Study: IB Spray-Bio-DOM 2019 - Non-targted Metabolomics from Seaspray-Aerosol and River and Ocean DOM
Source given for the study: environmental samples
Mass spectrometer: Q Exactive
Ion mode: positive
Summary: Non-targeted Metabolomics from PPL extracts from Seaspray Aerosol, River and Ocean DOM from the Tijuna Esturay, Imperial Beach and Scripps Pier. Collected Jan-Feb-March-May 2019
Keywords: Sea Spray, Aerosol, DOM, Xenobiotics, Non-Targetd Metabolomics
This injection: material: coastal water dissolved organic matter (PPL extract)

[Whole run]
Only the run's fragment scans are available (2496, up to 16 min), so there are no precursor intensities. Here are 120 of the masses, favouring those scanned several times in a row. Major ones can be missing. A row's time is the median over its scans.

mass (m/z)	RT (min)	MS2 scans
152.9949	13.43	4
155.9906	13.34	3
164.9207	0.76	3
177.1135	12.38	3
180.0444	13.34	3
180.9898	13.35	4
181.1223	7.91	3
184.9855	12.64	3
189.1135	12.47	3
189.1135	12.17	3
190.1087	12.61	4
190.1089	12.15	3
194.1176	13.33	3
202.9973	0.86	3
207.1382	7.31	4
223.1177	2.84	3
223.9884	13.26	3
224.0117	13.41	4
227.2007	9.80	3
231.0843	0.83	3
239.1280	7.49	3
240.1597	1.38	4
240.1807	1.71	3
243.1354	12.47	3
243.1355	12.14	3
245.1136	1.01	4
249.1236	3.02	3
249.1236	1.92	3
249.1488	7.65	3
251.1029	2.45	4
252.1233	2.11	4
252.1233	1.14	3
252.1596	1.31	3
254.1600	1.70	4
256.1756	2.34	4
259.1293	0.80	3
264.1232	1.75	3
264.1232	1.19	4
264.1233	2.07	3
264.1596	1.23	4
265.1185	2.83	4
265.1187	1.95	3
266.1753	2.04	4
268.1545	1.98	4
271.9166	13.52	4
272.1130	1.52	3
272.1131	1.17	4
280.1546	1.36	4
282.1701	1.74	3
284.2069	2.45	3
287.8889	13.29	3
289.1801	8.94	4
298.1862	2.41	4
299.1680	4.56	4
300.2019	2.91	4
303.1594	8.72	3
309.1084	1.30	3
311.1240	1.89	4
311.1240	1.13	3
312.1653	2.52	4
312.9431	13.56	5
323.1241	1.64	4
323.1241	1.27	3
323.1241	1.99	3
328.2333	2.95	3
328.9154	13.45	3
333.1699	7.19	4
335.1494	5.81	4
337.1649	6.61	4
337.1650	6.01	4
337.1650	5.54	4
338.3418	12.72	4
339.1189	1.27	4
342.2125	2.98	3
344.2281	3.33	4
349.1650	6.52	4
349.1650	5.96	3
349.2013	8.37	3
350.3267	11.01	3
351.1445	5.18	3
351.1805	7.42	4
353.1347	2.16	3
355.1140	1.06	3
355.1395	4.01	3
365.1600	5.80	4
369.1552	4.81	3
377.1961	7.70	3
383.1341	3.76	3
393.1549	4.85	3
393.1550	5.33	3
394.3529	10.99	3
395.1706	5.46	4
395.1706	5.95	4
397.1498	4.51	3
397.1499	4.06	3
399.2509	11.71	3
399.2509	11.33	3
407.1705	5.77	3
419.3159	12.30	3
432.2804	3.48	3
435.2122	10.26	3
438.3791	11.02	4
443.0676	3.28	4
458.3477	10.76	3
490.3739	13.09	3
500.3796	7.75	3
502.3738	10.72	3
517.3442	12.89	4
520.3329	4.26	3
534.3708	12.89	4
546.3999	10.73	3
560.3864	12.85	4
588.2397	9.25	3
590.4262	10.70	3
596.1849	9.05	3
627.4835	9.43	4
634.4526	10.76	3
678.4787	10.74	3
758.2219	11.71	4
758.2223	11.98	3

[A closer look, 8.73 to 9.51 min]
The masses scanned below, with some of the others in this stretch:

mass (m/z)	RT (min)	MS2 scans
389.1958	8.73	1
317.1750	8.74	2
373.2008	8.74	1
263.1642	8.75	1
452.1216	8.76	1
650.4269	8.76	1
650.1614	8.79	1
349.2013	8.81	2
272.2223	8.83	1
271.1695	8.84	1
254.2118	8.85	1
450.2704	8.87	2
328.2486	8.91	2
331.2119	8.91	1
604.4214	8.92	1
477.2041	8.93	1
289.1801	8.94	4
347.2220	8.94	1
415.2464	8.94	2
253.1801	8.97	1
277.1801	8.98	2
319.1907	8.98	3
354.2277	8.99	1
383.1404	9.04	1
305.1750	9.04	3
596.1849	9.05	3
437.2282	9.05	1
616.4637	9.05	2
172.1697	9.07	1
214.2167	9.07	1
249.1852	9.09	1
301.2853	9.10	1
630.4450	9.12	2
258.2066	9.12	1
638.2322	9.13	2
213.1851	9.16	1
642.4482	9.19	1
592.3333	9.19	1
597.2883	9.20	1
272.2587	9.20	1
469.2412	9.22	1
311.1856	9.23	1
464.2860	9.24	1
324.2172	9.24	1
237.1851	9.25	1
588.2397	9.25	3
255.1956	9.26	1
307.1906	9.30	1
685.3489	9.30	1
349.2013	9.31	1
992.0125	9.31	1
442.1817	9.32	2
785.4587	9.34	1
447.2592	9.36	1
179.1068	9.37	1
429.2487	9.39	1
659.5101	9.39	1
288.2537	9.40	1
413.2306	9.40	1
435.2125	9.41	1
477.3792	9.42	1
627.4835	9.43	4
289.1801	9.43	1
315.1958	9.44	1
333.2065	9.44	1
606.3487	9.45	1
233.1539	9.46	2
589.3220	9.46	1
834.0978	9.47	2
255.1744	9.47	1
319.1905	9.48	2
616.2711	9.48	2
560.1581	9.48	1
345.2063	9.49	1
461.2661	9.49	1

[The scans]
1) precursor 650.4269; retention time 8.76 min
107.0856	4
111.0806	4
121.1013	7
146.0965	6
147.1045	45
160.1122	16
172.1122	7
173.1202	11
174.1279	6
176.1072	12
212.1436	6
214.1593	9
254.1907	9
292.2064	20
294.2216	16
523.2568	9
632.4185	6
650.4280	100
Formula only (level 4): ion C36H60NO9+; adduct uncertain.
Peak formulas, by exact mass:
  107.0856: C8H11+
  111.0806: C7H11O+
  121.1013: C9H13+
  146.0965: C10H12N+
  147.1045: C10H13N+•
  160.1122: C11H14N+
  172.1122: C12H14N+
  173.1202: C12H15N+•
  174.1279: C12H16N+
  176.1072: C11H14NO+
  212.1436: C15H18N+
  214.1593: C15H20N+
  254.1907: C18H24N+
  292.2064: C21H26N+
  294.2216: C21H28N+
  650.4280: C36H60NO9+ precursor

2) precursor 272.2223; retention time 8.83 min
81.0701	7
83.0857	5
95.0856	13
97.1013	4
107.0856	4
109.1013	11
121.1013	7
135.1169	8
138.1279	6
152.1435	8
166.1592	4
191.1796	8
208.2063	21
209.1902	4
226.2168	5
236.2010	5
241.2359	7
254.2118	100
Ion C15H30NO3+, likely [M+H]+ of C15H29NO3; structure open. (p = 0.98).
Peak formulas, by exact mass:
  81.0701: C6H9+ (loss of C9H21NO3)
  83.0857: C6H11+ (loss of C9H19NO3)
  95.0856: C7H11+ (loss of C8H19NO3)
  109.1013: C8H13+ (loss of C7H17NO3)
  121.1013: C9H13+
  135.1169: C10H15+
  138.1279: C9H16N+ (loss of C6H14O3)
  152.1435: C10H18N+ (loss of C5H12O3)
  166.1592: C11H20N+ (loss of C4H10O3)
  191.1796: C14H23+
  208.2063: C14H26N+ (loss of CH2O2 + H2O)
  209.1902: C14H25O+ (loss of CH5NO2)
  226.2168: C14H28NO+ (loss of CH2O2)
  236.2010: C15H26NO+ (loss of 2 H2O)
  254.2118: C15H28NO2+ (loss of H2O)
Ranked candidates for C15H29NO3 [M+H]+:
  15-amino-15-oxopentadecanoic acid, NC(=O)CCCCCCCCCCCCCC(=O)O (in silico): 0.16
  none of these: 0.84

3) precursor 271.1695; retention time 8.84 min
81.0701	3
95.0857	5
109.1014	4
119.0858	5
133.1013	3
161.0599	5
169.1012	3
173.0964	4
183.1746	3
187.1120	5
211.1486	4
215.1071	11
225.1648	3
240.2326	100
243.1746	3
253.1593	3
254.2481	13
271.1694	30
Ion formula C18H23O2+; adduct and structure open. Much of the strong signal is not assigned to this ion.

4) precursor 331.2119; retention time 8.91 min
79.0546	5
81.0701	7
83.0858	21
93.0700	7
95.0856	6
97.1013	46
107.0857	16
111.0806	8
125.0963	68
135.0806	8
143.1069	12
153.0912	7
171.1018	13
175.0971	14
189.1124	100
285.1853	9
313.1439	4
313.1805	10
Ion C17H31O6+, likely [M+H]+ of C17H30O6; structure open. (p = 0.94).
Peak formulas, by exact mass:
  79.0546: C6H7+
  81.0701: C6H9+
  83.0858: C6H11+
  93.0700: C7H9+
  95.0856: C7H11+
  97.1013: C7H13+
  107.0857: C8H11+
  111.0806: C7H11O+
  125.0963: C8H13O+
  135.0806: C9H11O+
  143.1069: C8H15O2+ (loss of C9H16O4)
  153.0912: C9H13O2+ (loss of C8H18O4)
  171.1018: C9H15O3+ (loss of C8H16O3)
  175.0971: C8H15O4+ (loss of C9H16O2)
  189.1124: C9H17O4+ (loss of C8H14O2)
Ranked candidates for C17H30O6 [M+H]+:
  O=C(O)CCCCCCCOC(=O)CCCCCCCC(=O)O (in silico): 0.10
  none of these: 0.90

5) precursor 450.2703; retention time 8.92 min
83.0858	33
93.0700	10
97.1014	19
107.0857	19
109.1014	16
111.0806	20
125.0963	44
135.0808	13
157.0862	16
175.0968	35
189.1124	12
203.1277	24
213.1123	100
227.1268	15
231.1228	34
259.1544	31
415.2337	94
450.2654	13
Ion C21H40NO9+, likely [M+NH4]+ of C21H36O9; structure open. (p = 0.99).
Peak formulas, by exact mass:
  83.0858: C6H11+
  93.0700: C7H9+
  97.1014: C7H13+
  107.0857: C8H11+
  109.1014: C8H13+
  111.0806: C7H11O+
  125.0963: C8H13O+
  135.0808: C9H11O+
  157.0862: C8H13O3+
  175.0968: C8H15O4+
  189.1124: C9H17O4+
  203.1277: C10H19O4+
  213.1123: C11H17O4+
  231.1228: C11H19O5+
  259.1544: C13H23O5+ (loss of C8H17NO4)
  415.2337: C21H35O8+ (loss of H2O + NH3)
  450.2654: C21H40NO9+ precursor

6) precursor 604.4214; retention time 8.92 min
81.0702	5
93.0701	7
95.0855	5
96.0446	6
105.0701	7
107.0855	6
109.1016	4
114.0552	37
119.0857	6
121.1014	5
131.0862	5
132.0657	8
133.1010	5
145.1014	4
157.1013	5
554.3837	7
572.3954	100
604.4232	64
Ion formula C35H58NO7+; adduct and structure open. (p = 0.99).
Peak formulas, by exact mass:
  81.0702: C6H9+
  93.0701: C7H9+
  95.0855: C7H11+
  96.0446: C5H6NO+
  105.0701: C8H9+
  107.0855: C8H11+
  109.1016: C8H13+
  114.0552: C5H8NO2+
  119.0857: C9H11+
  121.1014: C9H13+
  131.0862: C10H11+
  132.0657: C5H10NO3+
  133.1010: C10H13+
  145.1014: C11H13+
  157.1013: C12H13+
  554.3837: C34H52NO5+
  572.3954: C34H54NO6+ (loss of CH4O)
  604.4232: C35H58NO7+ precursor

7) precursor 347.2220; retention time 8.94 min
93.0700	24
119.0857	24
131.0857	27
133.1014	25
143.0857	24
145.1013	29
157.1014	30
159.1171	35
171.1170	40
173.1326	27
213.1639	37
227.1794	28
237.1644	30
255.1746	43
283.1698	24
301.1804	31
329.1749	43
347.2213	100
Ion formula C21H31O4+; adduct and structure open. (p = 1.00).
Peak formulas, by exact mass:
  93.0700: C7H9+
  119.0857: C9H11+
  131.0857: C10H11+
  133.1014: C10H13+
  143.0857: C11H11+
  145.1013: C11H13+
  157.1014: C12H13+ (loss of C9H18O4)
  159.1171: C12H15+ (loss of C9H16O4)
  171.1170: C13H15+ (loss of C8H16O4)
  173.1326: C13H17+ (loss of C8H14O4)
  213.1639: C16H21+ (loss of C5H10O4)
  227.1794: C17H23+ (loss of C4H8O4)
  237.1644: C18H21+
  255.1746: C18H23O+ (loss of C3H8O3)
  283.1698: C19H23O2+
  301.1804: C19H25O3+ (loss of C2H6O)
  347.2213: C21H31O4+ precursor

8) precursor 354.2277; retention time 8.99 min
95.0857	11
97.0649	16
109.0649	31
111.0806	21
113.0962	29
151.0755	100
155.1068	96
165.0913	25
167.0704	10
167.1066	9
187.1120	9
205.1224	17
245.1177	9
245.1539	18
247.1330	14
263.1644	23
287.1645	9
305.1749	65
Ion C19H32NO5+, likely [M+NH4]+ of C19H28O5; structure open. (p = 0.99).
Peak formulas, by exact mass:
  95.0857: C7H11+
  97.0649: C6H9O+
  109.0649: C7H9O+
  111.0806: C7H11O+
  113.0962: C7H13O+
  151.0755: C9H11O2+
  155.1068: C9H15O2+ (loss of C10H17NO3)
  165.0913: C10H13O2+ (loss of C9H19NO3)
  167.0704: C9H11O3+ (loss of C10H21NO2)
  167.1066: C10H15O2+ (loss of C9H17NO3)
  187.1120: C13H15O+
  205.1224: C13H17O2+ (loss of C6H15NO3)
  245.1539: C16H21O2+
  263.1644: C16H23O3+ (loss of C3H9NO2)
  287.1645: C18H23O3+
  305.1749: C18H25O4+

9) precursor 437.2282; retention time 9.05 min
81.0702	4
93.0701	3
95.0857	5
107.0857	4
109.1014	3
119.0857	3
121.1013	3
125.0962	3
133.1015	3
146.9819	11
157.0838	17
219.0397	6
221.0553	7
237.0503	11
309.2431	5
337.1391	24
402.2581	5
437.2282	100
Ion C18H39NaO8P+, likely [M+Na]+ of C18H39O8P; structure open. (p = 0.95).
Peak formulas, by exact mass:
  81.0702: C6H9+
  93.0701: C7H9+
  95.0857: C7H11+
  107.0857: C8H11+
  109.1014: C8H13+
  119.0857: C9H11+
  121.1013: C9H13+
  125.0962: C8H13O+
  133.1015: C10H13+
  146.9819: C2H5NaO4P+
  157.0838: C6H14NaO3+
  219.0397: C6H13NaO5P+
  221.0553: C6H15NaO5P+
  237.0503: C6H15NaO6P+
  337.1391: C12H27NaO7P+ (loss of C6H12O)
  437.2282: C18H39NaO8P+ precursor
Ranked candidates for C18H39O8P [M+Na]+:
  bis(2-butoxyethyl) 2-(3-hydroxybutoxy)ethyl phosphate, CCCCOCCOP(=O)(OCCOCCCC)OCCOCCC(C)O: 0.09
  bis(2-butoxyethyl) 2-(4-hydroxybutoxy)ethyl phosphate, CCCCOCCOP(=O)(OCCOCCCC)OCCOCCCCO: 0.09
  none of these: 0.82

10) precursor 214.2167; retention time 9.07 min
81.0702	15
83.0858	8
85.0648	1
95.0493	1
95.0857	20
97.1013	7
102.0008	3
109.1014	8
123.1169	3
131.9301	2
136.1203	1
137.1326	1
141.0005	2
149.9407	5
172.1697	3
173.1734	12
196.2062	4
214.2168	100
Ion C13H28NO+, likely [M+H]+ of C13H27NO; structure open. (p = 0.93).
Peak formulas, by exact mass:
  81.0702: C6H9+
  83.0858: C6H11+ (loss of C7H17NO)
  85.0648: C5H9O+ (loss of C8H19N)
  95.0857: C7H11+
  97.1013: C7H13+ (loss of C6H15NO)
  109.1014: C8H13+
  137.1326: C10H17+
  172.1697: C10H22NO+ (loss of C3H6)
  196.2062: C13H26N+ (loss of H2O)
  214.2168: C13H28NO+ precursor
Ranked candidates for C13H27NO [M+H]+:
  2-aminotridec-4-en-1-ol, CCCCCCCCC=CCC(N)CO: 0.23
  13-aminotridecan-2-one, CC(=O)CCCCCCCCCCCN: 0.13
  11-(oxiran-2-yl)undecan-1-amine, NCCCCCCCCCCCC1CO1: 0.08
  none of these: 0.56

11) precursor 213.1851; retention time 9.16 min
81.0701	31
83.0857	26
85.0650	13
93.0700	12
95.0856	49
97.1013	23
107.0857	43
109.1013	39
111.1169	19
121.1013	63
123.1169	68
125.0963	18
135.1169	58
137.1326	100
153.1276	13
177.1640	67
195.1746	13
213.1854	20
Ion C13H25O2+, likely [M+H]+ of C13H24O2; structure open. (p = 0.96).
Peak formulas, by exact mass:
  81.0701: C6H9+ (loss of C7H16O2)
  83.0857: C6H11+ (loss of C7H14O2)
  85.0650: C5H9O+ (loss of C8H16O)
  93.0700: C7H9+
  95.0856: C7H11+ (loss of C6H14O2)
  97.1013: C7H13+ (loss of C6H12O2)
  107.0857: C8H11+
  109.1013: C8H13+ (loss of C5H12O2)
  111.1169: C8H15+ (loss of C5H10O2)
  123.1169: C9H15+ (loss of C4H10O2)
  125.0963: C8H13O+ (loss of C5H12O)
  135.1169: C10H15+
  137.1326: C10H17+ (loss of C3H8O2)
  153.1276: C10H17O+ (loss of C3H8O)
  177.1640: C13H21+ (loss of 2 H2O)
  195.1746: C13H23O+ (loss of H2O)
  213.1854: C13H25O2+ precursor

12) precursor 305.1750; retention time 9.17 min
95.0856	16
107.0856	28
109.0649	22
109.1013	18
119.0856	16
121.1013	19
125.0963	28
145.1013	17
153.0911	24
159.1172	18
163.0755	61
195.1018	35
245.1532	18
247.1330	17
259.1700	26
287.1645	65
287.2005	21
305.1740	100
Ion formula C18H25O4+; adduct and structure open. (p = 1.00).
Peak formulas, by exact mass:
  95.0856: C7H11+
  107.0856: C8H11+ (loss of C10H14O4)
  109.0649: C7H9O+ (loss of C11H16O3)
  109.1013: C8H13+ (loss of C10H12O4)
  119.0856: C9H11+ (loss of C9H14O4)
  121.1013: C9H13+ (loss of C9H12O4)
  125.0963: C8H13O+ (loss of C10H12O3)
  145.1013: C11H13+ (loss of C7H12O4)
  153.0911: C9H13O2+ (loss of C9H12O2)
  159.1172: C12H15+ (loss of C6H10O4)
  163.0755: C10H11O2+ (loss of C8H14O2)
  195.1018: C11H15O3+ (loss of C7H10O)
  245.1532: C16H21O2+ (loss of C2H4O2)
  247.1330: C15H19O3+ (loss of C3H6O)
  259.1700: C17H23O2+ (loss of CH2O2)
  287.1645: C18H23O3+ (loss of H2O)
  305.1740: C18H25O4+ precursor

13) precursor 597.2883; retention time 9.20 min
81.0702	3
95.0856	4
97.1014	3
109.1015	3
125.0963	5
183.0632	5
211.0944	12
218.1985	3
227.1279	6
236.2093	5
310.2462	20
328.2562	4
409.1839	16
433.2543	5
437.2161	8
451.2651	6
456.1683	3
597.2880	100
Ion formula C28H46NaO12+; adduct and structure open. This ion alone may not settle the call. (p = 0.97).
Peak formulas, by exact mass:
  81.0702: C6H9+
  95.0856: C7H11+
  97.1014: C7H13+
  109.1015: C8H13+
  125.0963: C8H13O+
  183.0632: C7H12NaO4+
  211.0944: C9H16NaO4+
  227.1279: C12H19O4+
  409.1839: C19H30NaO8+ (loss of C9H16O4)
  597.2880: C28H46NaO12+ precursor

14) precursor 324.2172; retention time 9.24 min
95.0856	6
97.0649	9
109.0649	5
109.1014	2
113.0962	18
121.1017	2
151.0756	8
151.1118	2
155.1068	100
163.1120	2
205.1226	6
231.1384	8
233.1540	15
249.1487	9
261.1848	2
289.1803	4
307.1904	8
Ion formula C18H30NO4+; adduct and structure open. (p = 1.00).
Peak formulas, by exact mass:
  95.0856: C7H11+
  97.0649: C6H9O+
  109.0649: C7H9O+
  113.0962: C7H13O+
  151.0756: C9H11O2+ (loss of C9H19NO2)
  155.1068: C9H15O2+ (loss of C9H15NO2)
  205.1226: C13H17O2+ (loss of C5H13NO2)
  231.1384: C15H19O2+
  233.1540: C15H21O2+ (loss of C3H9NO2)
  249.1487: C15H21O3+ (loss of C3H9NO)
  289.1803: C18H25O3+ (loss of H2O + NH3)
  307.1904: C18H27O4+ (loss of NH3)

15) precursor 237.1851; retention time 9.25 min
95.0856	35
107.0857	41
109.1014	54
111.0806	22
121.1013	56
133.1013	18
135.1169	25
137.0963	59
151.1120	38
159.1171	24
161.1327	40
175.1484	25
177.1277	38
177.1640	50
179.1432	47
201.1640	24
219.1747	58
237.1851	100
Ion formula C15H25O2+; adduct and structure open. (p = 1.00).
Peak formulas, by exact mass:
  95.0856: C7H11+ (loss of C8H14O2)
  107.0857: C8H11+ (loss of C7H14O2)
  109.1014: C8H13+ (loss of C7H12O2)
  111.0806: C7H11O+ (loss of C8H14O)
  121.1013: C9H13+ (loss of C6H12O2)
  133.1013: C10H13+ (loss of C5H12O2)
  135.1169: C10H15+ (loss of C5H10O2)
  137.0963: C9H13O+ (loss of C6H12O)
  151.1120: C10H15O+ (loss of C5H10O)
  159.1171: C12H15+
  161.1327: C12H17+ (loss of C3H8O2)
  175.1484: C13H19+ (loss of C2H6O2)
  177.1277: C12H17O+ (loss of C3H8O)
  177.1640: C13H21+ (loss of C2H4O2)
  179.1432: C12H19O+ (loss of C3H6O)
  201.1640: C15H21+ (loss of 2 H2O)
  219.1747: C15H23O+ (loss of H2O)
  237.1851: C15H25O2+ precursor

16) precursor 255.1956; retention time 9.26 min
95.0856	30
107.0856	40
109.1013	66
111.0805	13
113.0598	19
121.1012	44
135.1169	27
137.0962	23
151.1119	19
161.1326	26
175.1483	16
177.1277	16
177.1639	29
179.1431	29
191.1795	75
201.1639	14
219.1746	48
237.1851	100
Ion formula C15H27O3+; adduct and structure open. (p = 1.00).
Peak formulas, by exact mass:
  95.0856: C7H11+ (loss of C8H16O3)
  107.0856: C8H11+ (loss of C7H16O3)
  109.1013: C8H13+ (loss of C7H14O3)
  111.0805: C7H11O+ (loss of C8H16O2)
  113.0598: C6H9O2+ (loss of C9H18O)
  121.1012: C9H13+ (loss of C6H14O3)
  135.1169: C10H15+ (loss of C5H12O3)
  137.0962: C9H13O+ (loss of C6H14O2)
  151.1119: C10H15O+ (loss of C5H12O2)
  161.1326: C12H17+
  175.1483: C13H19+
  177.1277: C12H17O+
  177.1639: C13H21+ (loss of C2H6O3)
  179.1431: C12H19O+ (loss of C3H8O2)
  191.1795: C14H23+ (loss of CH2O2 + H2O)
  201.1639: C15H21+ (loss of 3 H2O)
  219.1746: C15H23O+ (loss of 2 H2O)
  237.1851: C15H25O2+ (loss of H2O)

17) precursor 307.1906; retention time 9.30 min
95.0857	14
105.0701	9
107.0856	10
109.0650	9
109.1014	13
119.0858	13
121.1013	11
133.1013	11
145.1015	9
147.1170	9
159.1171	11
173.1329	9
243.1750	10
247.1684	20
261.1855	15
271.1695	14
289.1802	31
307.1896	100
Ion formula C18H27O4+; adduct and structure open. (p = 1.00).
Peak formulas, by exact mass:
  95.0857: C7H11+
  105.0701: C8H9+
  107.0856: C8H11+
  109.0650: C7H9O+ (loss of C11H18O3)
  109.1014: C8H13+ (loss of C10H14O4)
  119.0858: C9H11+ (loss of C9H16O4)
  121.1013: C9H13+ (loss of C9H14O4)
  133.1013: C10H13+ (loss of C8H14O4)
  145.1015: C11H13+ (loss of C7H14O4)
  147.1170: C11H15+ (loss of C7H12O4)
  159.1171: C12H15+ (loss of C6H12O4)
  173.1329: C13H17+ (loss of C5H10O4)
  243.1750: C17H23O+ (loss of CH2O2 + H2O)
  261.1855: C17H25O2+ (loss of CH2O2)
  271.1695: C18H23O2+ (loss of 2 H2O)
  289.1802: C18H25O3+ (loss of H2O)
  307.1896: C18H27O4+ precursor

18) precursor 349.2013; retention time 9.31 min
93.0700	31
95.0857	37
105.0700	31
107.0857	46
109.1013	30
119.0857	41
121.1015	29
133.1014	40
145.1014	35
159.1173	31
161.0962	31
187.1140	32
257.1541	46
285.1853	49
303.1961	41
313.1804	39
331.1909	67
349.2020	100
Ion C20H29O5+, likely [M+H]+ of C20H28O5; structure open. (p = 0.76).
Peak formulas, by exact mass:
  93.0700: C7H9+
  95.0857: C7H11+
  105.0700: C8H9+
  107.0857: C8H11+
  109.1013: C8H13+
  119.0857: C9H11+
  121.1015: C9H13+
  133.1014: C10H13+
  145.1014: C11H13+
  159.1173: C12H15+ (loss of C8H14O5)
  161.0962: C11H13O+ (loss of C9H16O4)
  257.1541: C17H21O2+ (loss of C3H8O3)
  285.1853: C19H25O2+ (loss of CH2O2 + H2O)
  303.1961: C19H27O3+ (loss of CH2O2)
  313.1804: C20H25O3+ (loss of 2 H2O)
  331.1909: C20H27O4+ (loss of H2O)
  349.2020: C20H29O5+ precursor

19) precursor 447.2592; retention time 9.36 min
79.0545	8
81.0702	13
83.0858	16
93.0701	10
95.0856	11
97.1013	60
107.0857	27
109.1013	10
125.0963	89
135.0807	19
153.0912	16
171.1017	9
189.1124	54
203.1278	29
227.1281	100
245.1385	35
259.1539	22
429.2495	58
Ion C22H39O9+, likely [M+H]+ of C22H38O9; structure open. (p = 0.99).
Peak formulas, by exact mass:
  79.0545: C6H7+
  81.0702: C6H9+
  83.0858: C6H11+
  93.0701: C7H9+
  95.0856: C7H11+
  97.1013: C7H13+
  107.0857: C8H11+
  109.1013: C8H13+
  125.0963: C8H13O+
  135.0807: C9H11O+
  153.0912: C9H13O2+
  171.1017: C9H15O3+
  189.1124: C9H17O4+
  203.1278: C10H19O4+
  227.1281: C12H19O4+
  245.1385: C12H21O5+
  259.1539: C13H23O5+ (loss of C9H16O4)
  429.2495: C22H37O8+ (loss of H2O)

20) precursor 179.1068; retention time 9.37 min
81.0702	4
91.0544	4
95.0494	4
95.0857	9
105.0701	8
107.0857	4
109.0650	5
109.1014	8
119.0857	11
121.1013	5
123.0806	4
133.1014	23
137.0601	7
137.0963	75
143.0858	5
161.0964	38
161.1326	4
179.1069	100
Ion C11H15O2+, likely [M+H]+ of C11H14O2; structure open. (p = 0.83).
Peak formulas, by exact mass:
  81.0702: C6H9+ (loss of C5H6O2)
  91.0544: C7H7+ (loss of C4H8O2)
  95.0494: C6H7O+ (loss of C5H8O)
  95.0857: C7H11+ (loss of C4H4O2)
  105.0701: C8H9+ (loss of C3H6O2)
  107.0857: C8H11+ (loss of C3H4O2)
  109.0650: C7H9O+ (loss of C4H6O)
  109.1014: C8H13+ (loss of C3H2O2)
  119.0857: C9H11+ (loss of C2H4O2)
  121.1013: C9H13+ (loss of C2H2O2)
  123.0806: C8H11O+ (loss of C3H4O)
  133.1014: C10H13+ (loss of CH2O2)
  137.0601: C8H9O2+ (loss of C3H6)
  137.0963: C9H13O+ (loss of C2H2O)
  143.0858: C11H11+ (loss of 2 H2O)
  161.0964: C11H13O+ (loss of H2O)
  179.1069: C11H15O2+ precursor
Ranked candidates for C11H14O2 [M+H]+:
  3-acetyl-2,4,4-trimethylcyclohexa-2,5-dien-1-one, CC(=O)C1=C(C)C(=O)C=CC1(C)C: 0.16
  2,6-dimethyl-6-(2-oxopropyl)cyclohexa-2,4-dien-1-one, CC(=O)CC1(C)C=CC=C(C)C1=O: 0.10
  5-acetyl-4,6,6-trimethylcyclohexa-2,4-dien-1-one, CC(=O)C1=C(C)C=CC(=O)C1(C)C: 0.07
  none of these: 0.67

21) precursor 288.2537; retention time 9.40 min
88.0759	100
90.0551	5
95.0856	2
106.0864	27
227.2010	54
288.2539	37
[M+H]+ of Lauryl diethanolamide (C16H33NO3); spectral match. C(CCCCCCCC)CCC(=O)N(CCO)CCO The spectrum does not place double bonds or branches.
Peak formulas, by exact mass:
  88.0759: C4H10NO+
  95.0856: C7H11+
  106.0864: C4H12NO2+ (loss of C12H22O)
  227.2010: C14H27O2+ (loss of C2H7NO)
  288.2539: C16H34NO3+ precursor

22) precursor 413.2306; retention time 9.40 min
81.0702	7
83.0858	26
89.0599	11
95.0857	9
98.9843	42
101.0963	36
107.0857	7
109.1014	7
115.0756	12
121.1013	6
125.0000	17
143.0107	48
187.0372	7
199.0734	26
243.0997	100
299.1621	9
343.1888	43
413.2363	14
Ion C18H38O8P+, likely [M+H]+ of C18H37O8P; structure open. (p = 0.92).
Peak formulas, by exact mass:
  81.0702: C6H9+
  83.0858: C6H11+
  89.0599: C4H9O2+
  95.0857: C7H11+
  98.9843: H4O4P+
  101.0963: C6H13O+
  107.0857: C8H11+
  109.1014: C8H13+
  115.0756: C6H11O2+
  121.1013: C9H13+
  125.0000: C2H6O4P+
  143.0107: C2H8O5P+
  187.0372: C4H12O6P+
  199.0734: C6H16O5P+
  243.0997: C8H20O6P+ (loss of C10H18O2)
  299.1621: C12H28O6P+ (loss of C6H10O2)
  343.1888: C14H32O7P+ (loss of C4H6O)

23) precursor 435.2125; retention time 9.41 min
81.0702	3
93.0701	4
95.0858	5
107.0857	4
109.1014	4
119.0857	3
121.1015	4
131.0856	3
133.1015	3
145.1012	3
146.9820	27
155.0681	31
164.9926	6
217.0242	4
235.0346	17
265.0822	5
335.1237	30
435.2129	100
Appears at about the same time as scan 22, and the two masses fit one molecule, C18H37O8P, as [M+H]+ there and [M+Na]+ here. [M+Na]+ of C18H37O8P; a weak lead is bis(2-butoxyethyl) 2-(4-oxobutoxy)ethyl phosphate, CCCCOCCOP(=O)(OCCOCCCC)OCCOCCCC=O or something close to it. (p = 0.51).
Peak formulas, by exact mass:
  81.0702: C6H9+
  93.0701: C7H9+
  95.0858: C7H11+
  107.0857: C8H11+
  109.1014: C8H13+
  119.0857: C9H11+
  121.1015: C9H13+
  131.0856: C10H11+
  133.1015: C10H13+
  145.1012: C11H13+
  146.9820: C2H5NaO4P+
  155.0681: C6H12NaO3+
  164.9926: C2H7NaO5P+
  217.0242: C6H11NaO5P+
  235.0346: C6H13NaO6P+
  265.0822: C8H19NaO6P+ (loss of C10H18O2)
  335.1237: C12H25NaO7P+ (loss of C6H12O)
  435.2129: C18H37NaO8P+ precursor
Ranked candidates for C18H37O8P [M+Na]+:
  bis(2-butoxyethyl) 2-(4-oxobutoxy)ethyl phosphate, CCCCOCCOP(=O)(OCCOCCCC)OCCOCCCC=O: 0.43
  none of these: 0.57

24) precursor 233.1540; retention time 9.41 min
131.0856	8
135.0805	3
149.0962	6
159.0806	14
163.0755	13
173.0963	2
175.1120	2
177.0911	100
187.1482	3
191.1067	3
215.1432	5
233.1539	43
Ion formula C15H21O2+; adduct and structure open. (p = 1.00).
Peak formulas, by exact mass:
  131.0856: C10H11+ (loss of C5H10O2)
  149.0962: C10H13O+ (loss of C5H8O)
  159.0806: C11H11O+ (loss of C4H10O)
  163.0755: C10H11O2+ (loss of C5H10)
  177.0911: C11H13O2+ (loss of C4H8)
  215.1432: C15H19O+ (loss of H2O)
  233.1539: C15H21O2+ precursor

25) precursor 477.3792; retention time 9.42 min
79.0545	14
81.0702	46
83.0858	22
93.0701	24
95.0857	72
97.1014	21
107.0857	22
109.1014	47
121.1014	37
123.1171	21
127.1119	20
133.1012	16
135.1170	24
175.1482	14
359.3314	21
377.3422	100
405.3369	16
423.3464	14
Ion C26H53O7+, likely [M+H]+ of C26H52O7; structure open. (p = 0.91).
Peak formulas, by exact mass:
  79.0545: C6H7+
  81.0702: C6H9+
  83.0858: C6H11+
  93.0701: C7H9+
  95.0857: C7H11+
  97.1014: C7H13+
  107.0857: C8H11+
  109.1014: C8H13+
  121.1014: C9H13+
  123.1171: C9H15+
  127.1119: C8H15O+
  133.1012: C10H13+
  135.1170: C10H15+
  175.1482: C13H19+
  359.3314: C25H43O+
  377.3422: C25H45O2+
  405.3369: C26H45O3+
  423.3464: C26H47O4+ (loss of 3 H2O)

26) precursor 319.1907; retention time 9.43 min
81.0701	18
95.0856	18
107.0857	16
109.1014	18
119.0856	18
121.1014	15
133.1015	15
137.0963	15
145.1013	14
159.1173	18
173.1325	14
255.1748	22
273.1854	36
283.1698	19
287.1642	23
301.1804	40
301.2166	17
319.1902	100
Ion formula C19H27O4+; adduct and structure open. (p = 1.00).
Peak formulas, by exact mass:
  81.0701: C6H9+
  95.0856: C7H11+
  107.0857: C8H11+
  109.1014: C8H13+
  119.0856: C9H11+
  121.1014: C9H13+ (loss of C10H14O4)
  133.1015: C10H13+ (loss of C9H14O4)
  137.0963: C9H13O+ (loss of C10H14O3)
  145.1013: C11H13+ (loss of C8H14O4)
  159.1173: C12H15+ (loss of C7H12O4)
  173.1325: C13H17+ (loss of C6H10O4)
  255.1748: C18H23O+ (loss of CH2O2 + H2O)
  273.1854: C18H25O2+ (loss of CH2O2)
  283.1698: C19H23O2+ (loss of 2 H2O)
  287.1642: C18H23O3+ (loss of CH4O)
  301.1804: C19H25O3+ (loss of H2O)
  319.1902: C19H27O4+ precursor

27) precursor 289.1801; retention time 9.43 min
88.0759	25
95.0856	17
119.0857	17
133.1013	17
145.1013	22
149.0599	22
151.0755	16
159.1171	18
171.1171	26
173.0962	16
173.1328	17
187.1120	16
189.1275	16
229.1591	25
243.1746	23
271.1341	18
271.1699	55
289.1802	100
Ion formula C18H25O3+; adduct and structure open. (p = 1.00).
Peak formulas, by exact mass:
  95.0856: C7H11+ (loss of C11H14O3)
  119.0857: C9H11+ (loss of C9H14O3)
  133.1013: C10H13+ (loss of C8H12O3)
  145.1013: C11H13+ (loss of C7H12O3)
  149.0599: C9H9O2+ (loss of C9H16O)
  151.0755: C9H11O2+ (loss of C9H14O)
  159.1171: C12H15+ (loss of C6H10O3)
  171.1171: C13H15+ (loss of C5H10O3)
  173.0962: C12H13O+ (loss of C6H12O2)
  173.1328: C13H17+ (loss of C5H8O3)
  187.1120: C13H15O+ (loss of C5H10O2)
  189.1275: C13H17O+ (loss of C5H8O2)
  229.1591: C16H21O+ (loss of C2H4O2)
  243.1746: C17H23O+ (loss of CH2O2)
  271.1699: C18H23O2+ (loss of H2O)
  289.1802: C18H25O3+ precursor

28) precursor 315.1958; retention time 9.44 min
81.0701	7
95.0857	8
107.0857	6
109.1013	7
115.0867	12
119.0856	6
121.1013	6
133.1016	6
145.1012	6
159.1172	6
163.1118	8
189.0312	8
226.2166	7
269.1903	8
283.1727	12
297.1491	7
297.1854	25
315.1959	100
Ion formula C20H27O3+; adduct and structure open. (p = 1.00).
Peak formulas, by exact mass:
  81.0701: C6H9+
  95.0857: C7H11+
  107.0857: C8H11+
  109.1013: C8H13+
  119.0856: C9H11+ (loss of C11H16O3)
  121.1013: C9H13+ (loss of C11H14O3)
  133.1016: C10H13+ (loss of C10H14O3)
  145.1012: C11H13+ (loss of C9H14O3)
  159.1172: C12H15+ (loss of C8H12O3)
  163.1118: C11H15O+ (loss of C9H12O2)
  269.1903: C19H25O+ (loss of CH2O2)
  297.1854: C20H25O2+ (loss of H2O)
  315.1959: C20H27O3+ precursor

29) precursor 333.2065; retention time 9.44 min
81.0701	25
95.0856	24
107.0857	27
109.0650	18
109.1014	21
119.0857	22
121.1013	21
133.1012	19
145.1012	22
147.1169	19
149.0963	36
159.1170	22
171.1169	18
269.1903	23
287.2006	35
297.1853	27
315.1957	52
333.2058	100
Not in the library, but it fragments like 9-hydroxy-1,4a-dimethyl-7-propan-2-yl-2,3,4,9,10,10a-hexahydrophenanthrene-1-carboxylic acid (CC(C)c1ccc2c(c1)C(O)CC1C(C)(C(=O)O)CCCC21C) offset by +15.9949 = +O. Likely C20H28O4, observed as [M+H]+. The scaffold is a hypothesis.
Peak formulas, by exact mass:
  81.0701: C6H9+
  95.0856: C7H11+
  107.0857: C8H11+
  109.0650: C7H9O+
  109.1014: C8H13+
  119.0857: C9H11+
  121.1013: C9H13+
  133.1012: C10H13+
  145.1012: C11H13+ (loss of C9H16O4)
  147.1169: C11H15+ (loss of C9H14O4)
  149.0963: C10H13O+ (loss of C10H16O3)
  159.1170: C12H15+ (loss of C8H14O4)
  171.1169: C13H15+ (loss of C7H14O4)
  269.1903: C19H25O+ (loss of CH2O2 + H2O)
  287.2006: C19H27O2+ (loss of CH2O2)
  315.1957: C20H27O3+ (loss of H2O)
  333.2058: C20H29O4+ precursor

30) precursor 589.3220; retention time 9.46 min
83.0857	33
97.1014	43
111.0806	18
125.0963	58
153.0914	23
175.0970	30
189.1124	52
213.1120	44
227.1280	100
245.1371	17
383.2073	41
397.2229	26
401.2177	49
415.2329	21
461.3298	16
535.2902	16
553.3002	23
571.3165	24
Tentative composition C29H49O12+.
Peak formulas, by exact mass:
  83.0857: C6H11+
  97.1014: C7H13+
  111.0806: C7H11O+
  125.0963: C8H13O+
  153.0914: C9H13O2+
  175.0970: C8H15O4+
  189.1124: C9H17O4+
  213.1120: C11H17O4+
  227.1280: C12H19O4+
  383.2073: C20H31O7+
  397.2229: C21H33O7+ (loss of C8H16O5)
  401.2177: C20H33O8+ (loss of C9H16O4)
  415.2329: C21H35O8+ (loss of C8H14O4)
  535.2902: C29H43O9+ (loss of 3 H2O)
  553.3002: C29H45O10+ (loss of 2 H2O)

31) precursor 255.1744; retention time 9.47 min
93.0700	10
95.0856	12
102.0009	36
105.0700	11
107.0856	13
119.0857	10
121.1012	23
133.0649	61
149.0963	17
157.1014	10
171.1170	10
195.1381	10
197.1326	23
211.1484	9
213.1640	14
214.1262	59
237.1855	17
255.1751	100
Ion formula C18H23O+; adduct and structure open. (p = 0.94).
Peak formulas, by exact mass:
  93.0700: C7H9+ (loss of C11H14O)
  95.0856: C7H11+ (loss of C11H12O)
  105.0700: C8H9+ (loss of C10H14O)
  107.0856: C8H11+ (loss of C10H12O)
  119.0857: C9H11+ (loss of C9H12O)
  121.1012: C9H13+ (loss of C9H10O)
  133.0649: C9H9O+ (loss of C9H14)
  149.0963: C10H13O+ (loss of C8H10)
  157.1014: C12H13+ (loss of C6H10O)
  171.1170: C13H15+ (loss of C5H8O)
  197.1326: C15H17+ (loss of C3H6O)
  211.1484: C16H19+ (loss of C2H4O)
  213.1640: C16H21+ (loss of C2H2O)
  255.1751: C18H23O+ precursor

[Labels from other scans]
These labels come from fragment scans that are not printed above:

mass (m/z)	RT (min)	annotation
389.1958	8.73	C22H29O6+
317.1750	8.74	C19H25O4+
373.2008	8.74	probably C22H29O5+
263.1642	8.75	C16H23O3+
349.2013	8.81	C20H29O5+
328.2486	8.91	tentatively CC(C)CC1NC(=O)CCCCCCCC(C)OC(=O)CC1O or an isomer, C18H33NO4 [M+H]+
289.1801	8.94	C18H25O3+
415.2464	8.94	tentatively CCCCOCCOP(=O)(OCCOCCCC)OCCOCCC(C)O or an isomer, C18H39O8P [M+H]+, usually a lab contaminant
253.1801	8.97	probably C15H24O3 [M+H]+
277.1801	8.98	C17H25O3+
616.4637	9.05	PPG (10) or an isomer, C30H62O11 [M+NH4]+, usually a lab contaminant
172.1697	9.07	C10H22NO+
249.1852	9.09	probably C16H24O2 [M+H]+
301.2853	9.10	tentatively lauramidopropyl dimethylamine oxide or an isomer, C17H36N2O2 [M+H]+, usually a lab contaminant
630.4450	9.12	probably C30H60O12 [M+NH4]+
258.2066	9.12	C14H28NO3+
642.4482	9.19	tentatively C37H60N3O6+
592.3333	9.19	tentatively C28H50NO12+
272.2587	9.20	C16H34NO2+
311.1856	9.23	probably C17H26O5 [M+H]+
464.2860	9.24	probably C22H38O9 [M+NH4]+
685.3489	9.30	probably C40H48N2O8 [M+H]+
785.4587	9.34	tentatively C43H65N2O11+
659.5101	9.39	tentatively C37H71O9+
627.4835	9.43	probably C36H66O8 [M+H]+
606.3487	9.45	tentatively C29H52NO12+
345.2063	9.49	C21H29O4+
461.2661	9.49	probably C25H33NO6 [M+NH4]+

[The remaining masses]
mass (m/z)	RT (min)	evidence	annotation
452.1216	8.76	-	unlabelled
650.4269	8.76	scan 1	C36H60NO9+
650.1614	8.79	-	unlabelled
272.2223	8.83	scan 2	probably C15H29NO3 [M+H]+
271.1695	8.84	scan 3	probably C18H23O2+ (the spectrum may be mixed)
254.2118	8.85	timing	probably [M+H-H2O]+ of the molecule that gives 272.2223 (C15H29NO3)
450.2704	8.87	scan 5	probably C21H36O9 [M+NH4]+
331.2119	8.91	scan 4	probably C17H30O6 [M+H]+
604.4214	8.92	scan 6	C35H58NO7+
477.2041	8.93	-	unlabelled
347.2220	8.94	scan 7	C21H31O4+
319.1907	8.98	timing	probably [M+H-H2O]+ of the molecule that gives 354.2277 (C19H28O5)
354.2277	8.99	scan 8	probably C19H28O5 [M+NH4]+
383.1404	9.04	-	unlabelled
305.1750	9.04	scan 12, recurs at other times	C18H25O4+ (perhaps background, or a peak's tail)
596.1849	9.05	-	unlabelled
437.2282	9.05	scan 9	probably C18H39O8P [M+Na]+
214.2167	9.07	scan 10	probably C13H27NO [M+H]+
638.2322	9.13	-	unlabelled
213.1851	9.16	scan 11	probably C13H24O2 [M+H]+
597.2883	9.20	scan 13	probably C28H46NaO12+
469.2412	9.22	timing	probably [M+Na]+ of the molecule that gives 464.2860 (C22H38O9)
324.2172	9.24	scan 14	C18H30NO4+
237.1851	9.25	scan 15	C15H25O2+
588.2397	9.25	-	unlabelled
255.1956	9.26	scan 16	C15H27O3+
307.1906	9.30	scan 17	C18H27O4+
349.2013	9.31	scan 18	probably C20H28O5 [M+H]+
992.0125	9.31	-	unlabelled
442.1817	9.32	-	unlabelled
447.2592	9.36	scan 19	probably C22H38O9 [M+H]+
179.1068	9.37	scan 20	probably C11H14O2 [M+H]+
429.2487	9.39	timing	probably [M+H-H2O]+ of the molecule that gives 447.2592 (C22H38O9)
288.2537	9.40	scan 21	putatively Lauryl diethanolamide or an isomer, C16H33NO3 [M+H]+, usually a lab contaminant
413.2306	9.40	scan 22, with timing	probably [M+H]+ of the molecule that gives 435.2125 (C18H37O8P), usually a lab contaminant
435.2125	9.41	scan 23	tentatively bis(2-butoxyethyl) 2-(4-oxobutoxy)ethyl phosphate or an isomer, C18H37O8P [M+Na]+, usually a lab contaminant
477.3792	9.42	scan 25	probably C26H52O7 [M+H]+
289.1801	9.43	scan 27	C18H25O3+
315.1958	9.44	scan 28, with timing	probably [M+H-H2O]+ of the molecule that gives 333.2065 (C20H28O4)
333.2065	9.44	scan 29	probably C20H28O4 [M+H]+
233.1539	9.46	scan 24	C15H21O2+
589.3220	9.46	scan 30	tentatively C29H49O12+
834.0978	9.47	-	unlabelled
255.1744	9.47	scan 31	C18H23O+
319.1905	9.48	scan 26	C19H27O4+
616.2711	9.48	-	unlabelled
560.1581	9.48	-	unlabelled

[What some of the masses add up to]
- At 8.83 min, 2 masses probably come from one molecule, C15H29NO3: 272.2223 [M+H]+ and 254.2118 [M+H-H2O]+.
- At 8.99 min, 2 masses probably come from one molecule, C19H28O5: 354.2277 [M+NH4]+ and 319.1907 [M+H-H2O]+.
- At 9.24 min, 2 masses probably come from one molecule, C22H38O9: 464.2860 [M+NH4]+ and 469.2412 [M+Na]+.
- At 9.36 min, 2 masses probably come from one molecule, C22H38O9: 447.2592 [M+H]+ and 429.2487 [M+H-H2O]+.
- At 9.41 min, 2 masses probably come from one molecule, tentatively bis(2-butoxyethyl) 2-(4-oxobutoxy)ethyl phosphate or an isomer (C18H37O8P), usually a lab contaminant: 435.2125 [M+Na]+ and 413.2306 [M+H]+.
- At 9.44 min, 2 masses probably come from one molecule, C20H28O4: 333.2065 [M+H]+ and 315.1958 [M+H-H2O]+.